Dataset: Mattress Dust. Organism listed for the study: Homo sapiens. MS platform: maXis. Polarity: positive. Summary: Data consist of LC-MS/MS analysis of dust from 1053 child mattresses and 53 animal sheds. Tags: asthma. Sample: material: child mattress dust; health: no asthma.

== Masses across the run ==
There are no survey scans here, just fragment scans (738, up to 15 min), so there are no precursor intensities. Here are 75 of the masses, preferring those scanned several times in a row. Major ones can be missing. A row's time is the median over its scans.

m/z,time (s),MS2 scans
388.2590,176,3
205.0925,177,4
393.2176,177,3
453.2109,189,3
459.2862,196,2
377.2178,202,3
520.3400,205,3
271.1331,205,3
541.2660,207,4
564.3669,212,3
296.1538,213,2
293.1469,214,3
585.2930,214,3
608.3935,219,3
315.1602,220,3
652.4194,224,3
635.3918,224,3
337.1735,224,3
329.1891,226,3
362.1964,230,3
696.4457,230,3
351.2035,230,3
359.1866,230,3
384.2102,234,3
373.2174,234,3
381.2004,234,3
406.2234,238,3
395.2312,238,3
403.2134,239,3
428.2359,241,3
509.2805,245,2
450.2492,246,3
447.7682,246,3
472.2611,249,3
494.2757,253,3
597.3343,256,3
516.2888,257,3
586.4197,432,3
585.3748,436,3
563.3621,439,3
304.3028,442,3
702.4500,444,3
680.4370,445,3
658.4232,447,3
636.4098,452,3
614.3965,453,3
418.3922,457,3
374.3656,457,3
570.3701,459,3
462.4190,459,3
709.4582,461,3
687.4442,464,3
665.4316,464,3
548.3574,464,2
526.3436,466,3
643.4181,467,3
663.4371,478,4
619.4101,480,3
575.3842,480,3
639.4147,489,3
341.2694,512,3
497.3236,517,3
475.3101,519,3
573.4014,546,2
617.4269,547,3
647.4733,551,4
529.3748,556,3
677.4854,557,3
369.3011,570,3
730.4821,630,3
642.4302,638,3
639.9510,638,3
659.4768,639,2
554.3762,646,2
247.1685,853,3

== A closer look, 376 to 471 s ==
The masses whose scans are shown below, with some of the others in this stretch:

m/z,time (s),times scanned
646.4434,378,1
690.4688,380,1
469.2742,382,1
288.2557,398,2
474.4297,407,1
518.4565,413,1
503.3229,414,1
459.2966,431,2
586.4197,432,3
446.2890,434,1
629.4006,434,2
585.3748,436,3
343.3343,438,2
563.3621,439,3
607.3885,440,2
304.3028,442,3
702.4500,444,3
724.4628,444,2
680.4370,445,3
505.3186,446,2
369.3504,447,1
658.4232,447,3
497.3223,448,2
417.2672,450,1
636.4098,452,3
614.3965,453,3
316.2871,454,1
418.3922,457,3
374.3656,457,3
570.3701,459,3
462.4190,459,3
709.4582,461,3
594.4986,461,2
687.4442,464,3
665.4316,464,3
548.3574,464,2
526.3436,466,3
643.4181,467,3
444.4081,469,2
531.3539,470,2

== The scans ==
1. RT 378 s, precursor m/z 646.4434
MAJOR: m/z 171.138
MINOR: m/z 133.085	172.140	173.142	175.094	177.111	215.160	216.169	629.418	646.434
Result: Candidate ion formulas, none certain: C36H60N3O7+, score 0.20.

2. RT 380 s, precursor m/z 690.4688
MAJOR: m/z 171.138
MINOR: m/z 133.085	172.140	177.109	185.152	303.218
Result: Likely CCCCCCCC(=O)OCCOCCOCCOCCOCCOCCOCCOCCOCCOCCOCCOCCO (C32H64O14, [M+NH4]+).
Candidates for C32H64O14 [M+NH4]+, with the chance of each: CCCCCCCC(=O)OCCOCCOCCOCCOCCOCCOCCOCCOCCOCCOCCOCCO 76%; other 24%
Fragment ions: 171.138: C10H19O2+ (piece *CCOC(=O)CCCCCCC)

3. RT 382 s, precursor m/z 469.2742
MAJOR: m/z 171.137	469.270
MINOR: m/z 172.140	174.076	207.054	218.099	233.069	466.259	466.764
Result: Candidate ion formulas, none certain: C24H41N2O5S+, score 0.08.

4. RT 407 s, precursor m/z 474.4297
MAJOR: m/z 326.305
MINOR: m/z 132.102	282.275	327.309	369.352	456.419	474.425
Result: Precursor loses H2O to 456.419. Candidate ion formulas, none certain: C31H56NO2+, score 0.88. If right, neutral C31H55NO2, [M+H]+. Assuming C31H56NO2+: assigned ions: 456.419 C31H54NO+, 369.352 C27H45+, 326.305 C20H40NO2+, 132.102 C6H14NO2+.

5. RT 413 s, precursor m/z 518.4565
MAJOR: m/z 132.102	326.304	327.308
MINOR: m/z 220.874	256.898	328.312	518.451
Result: Candidate ion formulas, none certain: C33H60NO3+, score 0.61. If right, neutral C33H59NO3, [M+H]+. Assuming C33H60NO3+: peaks explained: 326.304 C20H40NO2+, 132.102 C6H14NO2+.

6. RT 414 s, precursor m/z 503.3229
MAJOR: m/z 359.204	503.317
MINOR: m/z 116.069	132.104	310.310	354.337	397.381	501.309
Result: Small ions: 132.104 C6H14NO2+, 116.069 C5H10NO2+.

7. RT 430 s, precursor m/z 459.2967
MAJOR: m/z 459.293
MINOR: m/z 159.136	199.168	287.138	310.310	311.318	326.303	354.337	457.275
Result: Candidate ion formulas, none certain: C23H44N2O5P+, score 0.43.

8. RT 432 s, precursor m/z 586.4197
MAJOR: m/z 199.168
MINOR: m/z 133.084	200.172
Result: Likely CCCCCCCCCC(=O)OCCOCCOCCOCCOCCOCCOCCOCCOCCO (C28H56O11, [M+NH4]+).
Candidates for C28H56O11 [M+NH4]+, with the chance of each: CCCCCCCCCC(=O)OCCOCCOCCOCCOCCOCCOCCOCCOCCO 71%; other 29%
Fragment ions: 199.168: C12H23O2+ (piece *CCOC(=O)CCCCCCCCC)

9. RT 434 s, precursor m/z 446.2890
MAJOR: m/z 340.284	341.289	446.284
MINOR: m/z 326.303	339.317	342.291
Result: Candidate ion formulas, none certain: C26H40NO5+, score 0.50.

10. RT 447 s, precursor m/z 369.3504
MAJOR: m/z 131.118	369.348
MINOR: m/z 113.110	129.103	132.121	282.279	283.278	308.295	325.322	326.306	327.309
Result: Likely 1-[4-(2-hydroxyethyl)piperazin-1-yl]hexadecan-1-one, CCCCCCCCCCCCCCCC(=O)N1CCN(CCO)CC1 or a close isomer (C22H44N2O2, [M+H]+).
Fragment ions: 129.103: C6H13N2O+; 131.118: C6H15N2O+; 282.279: C18H36NO+; 308.295: C20H38NO+; 325.322: C20H41N2O+; 326.306: C20H40NO2+; 369.348: precursor

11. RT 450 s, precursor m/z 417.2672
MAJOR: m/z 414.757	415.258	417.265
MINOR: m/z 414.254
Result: Best ion formula, uncertain: C20H42NaO5S+. A better scan would help confirm this.

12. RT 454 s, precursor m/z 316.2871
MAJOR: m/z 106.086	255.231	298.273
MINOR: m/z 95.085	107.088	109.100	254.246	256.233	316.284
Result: Likely N,N-bis(2-hydroxyethyl)tetradecanamide, CCCCCCCCCCCCCC(=O)N(CCO)CCO or a close isomer (C18H37NO3, [M+H]+).
Fragment ions: 95.085: C7H11+; 106.086: C4H12NO2+; 109.100: C8H13+; 254.246: C16H32NO+; 255.231: C16H31O2+; 298.273: C18H36NO2+; 316.284: precursor

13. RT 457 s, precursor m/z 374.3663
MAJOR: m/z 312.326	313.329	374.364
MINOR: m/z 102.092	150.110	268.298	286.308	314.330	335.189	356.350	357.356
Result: Tentatively 2-[hexadecyl-[2-(2-hydroxyethoxy)ethyl]amino]ethanol, CCCCCCCCCCCCCCCCN(CCO)CCOCCO or a related isomer (C22H47NO3, [M+H]+).
Candidates for C22H47NO3 [M+H]+, with the chance of each: 2-[hexadecyl-[2-(2-hydroxyethoxy)ethyl]amino]ethanol, CCCCCCCCCCCCCCCCN(CCO)CCOCCO 42%; other 58%
Fragment ions: 102.092: C5H12NO+; 312.326: C20H42NO+; 356.350: C22H46NO2+; 374.364: precursor

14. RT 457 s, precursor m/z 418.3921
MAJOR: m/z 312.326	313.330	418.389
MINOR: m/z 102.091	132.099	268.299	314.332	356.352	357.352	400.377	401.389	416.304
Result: Tentatively CCCCCCCCCCCCCCCCN(CCOCCO)CCOCCO or a related isomer (C24H51NO4, [M+H]+). A better scan would help confirm this.
Fragment ions: 102.091: C5H12NO+; 268.299: C18H38N+; 312.326: C20H42NO+; 356.352: C22H46NO2+; 400.377: C24H50NO3+; 418.389: precursor

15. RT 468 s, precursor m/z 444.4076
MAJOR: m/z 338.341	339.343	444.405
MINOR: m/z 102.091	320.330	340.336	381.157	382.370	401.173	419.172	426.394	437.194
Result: Tentatively CCCCCCCCC=CCCCCCCCCN(CCOCCO)CCOCCO or a related isomer (C26H53NO4, [M+H]+).
Fragment ions: 338.341: C22H44NO+; 382.370: C24H48NO2+; 426.394: C26H52NO3+; 444.405: precursor

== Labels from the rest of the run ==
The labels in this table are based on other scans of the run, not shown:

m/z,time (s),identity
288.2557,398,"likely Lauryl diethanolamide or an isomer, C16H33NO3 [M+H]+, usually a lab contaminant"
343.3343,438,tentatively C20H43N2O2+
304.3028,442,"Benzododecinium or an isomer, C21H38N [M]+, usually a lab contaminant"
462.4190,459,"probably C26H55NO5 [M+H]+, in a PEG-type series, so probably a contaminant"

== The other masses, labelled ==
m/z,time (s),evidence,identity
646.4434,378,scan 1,not assigned
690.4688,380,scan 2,"likely CCCCCCCC(=O)OCCOCCOCCOCCOCCOCCOCCOCCOCCOCCOCCOCCO, C32H64O14 [M+NH4]+, usually a lab contaminant"
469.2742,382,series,"likely an ethoxylated polymer, one of a series with steps of C2H4O"
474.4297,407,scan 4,not assigned
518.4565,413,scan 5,not assigned
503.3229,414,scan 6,not assigned
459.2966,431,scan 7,not assigned
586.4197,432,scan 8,"likely CCCCCCCCCC(=O)OCCOCCOCCOCCOCCOCCOCCOCCOCCO, C28H56O11 [M+NH4]+, usually a lab contaminant"
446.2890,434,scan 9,not assigned
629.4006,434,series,"likely an ethoxylated polymer, one of a series with steps of C2H4O"
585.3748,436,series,"likely an ethoxylated polymer, one of a series with steps of C2H4O"
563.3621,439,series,"likely an ethoxylated polymer, one of a series with steps of C2H4O"
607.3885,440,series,"likely an ethoxylated polymer, one of a series with steps of C2H4O"
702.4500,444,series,"likely an ethoxylated polymer, one of a series with steps of C2H4O"
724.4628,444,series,"likely an ethoxylated polymer, one of a series with steps of C2H4O"
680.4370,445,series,"likely an ethoxylated polymer, one of a series with steps of C2H4O"
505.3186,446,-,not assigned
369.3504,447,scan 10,"likely 1-[4-(2-hydroxyethyl)piperazin-1-yl]hexadecan-1-one or an isomer, C22H44N2O2 [M+H]+"
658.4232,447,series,"likely an ethoxylated polymer, one of a series with steps of C2H4O"
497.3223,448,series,"likely an ethoxylated polymer, one of a series with steps of C2H4O"
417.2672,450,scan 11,tentatively C20H42NaO5S+
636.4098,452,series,"likely an ethoxylated polymer, one of a series with steps of C2H4O"
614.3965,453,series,"likely an ethoxylated polymer, one of a series with steps of C2H4O"
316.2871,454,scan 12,"likely N,N-bis(2-hydroxyethyl)tetradecanamide or an isomer, C18H37NO3 [M+H]+, usually a lab contaminant"
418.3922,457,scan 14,"tentatively CCCCCCCCCCCCCCCCN(CCOCCO)CCOCCO or an isomer, C24H51NO4 [M+H]+, usually a lab contaminant"
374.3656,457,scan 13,"tentatively 2-[hexadecyl-[2-(2-hydroxyethoxy)ethyl]amino]ethanol or an isomer, C22H47NO3 [M+H]+, usually a lab contaminant"
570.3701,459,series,"likely an ethoxylated polymer, one of a series with steps of C2H4O"
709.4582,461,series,"likely an ethoxylated polymer, one of a series with steps of C2H4O"
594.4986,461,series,"likely an ethoxylated polymer, one of a series with steps of C2H4O"
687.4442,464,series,"likely an ethoxylated polymer, one of a series with steps of C2H4O"
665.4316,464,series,"likely an ethoxylated polymer, one of a series with steps of C2H4O"
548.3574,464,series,"likely an ethoxylated polymer, one of a series with steps of C2H4O"
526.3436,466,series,"likely an ethoxylated polymer, one of a series with steps of C2H4O"
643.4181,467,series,"likely an ethoxylated polymer, one of a series with steps of C2H4O"
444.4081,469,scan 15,"tentatively CCCCCCCCC=CCCCCCCCCN(CCOCCO)CCOCCO or an isomer, C26H53NO4 [M+H]+, usually a lab contaminant"
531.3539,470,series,"likely an ethoxylated polymer, one of a series with steps of C2H4O"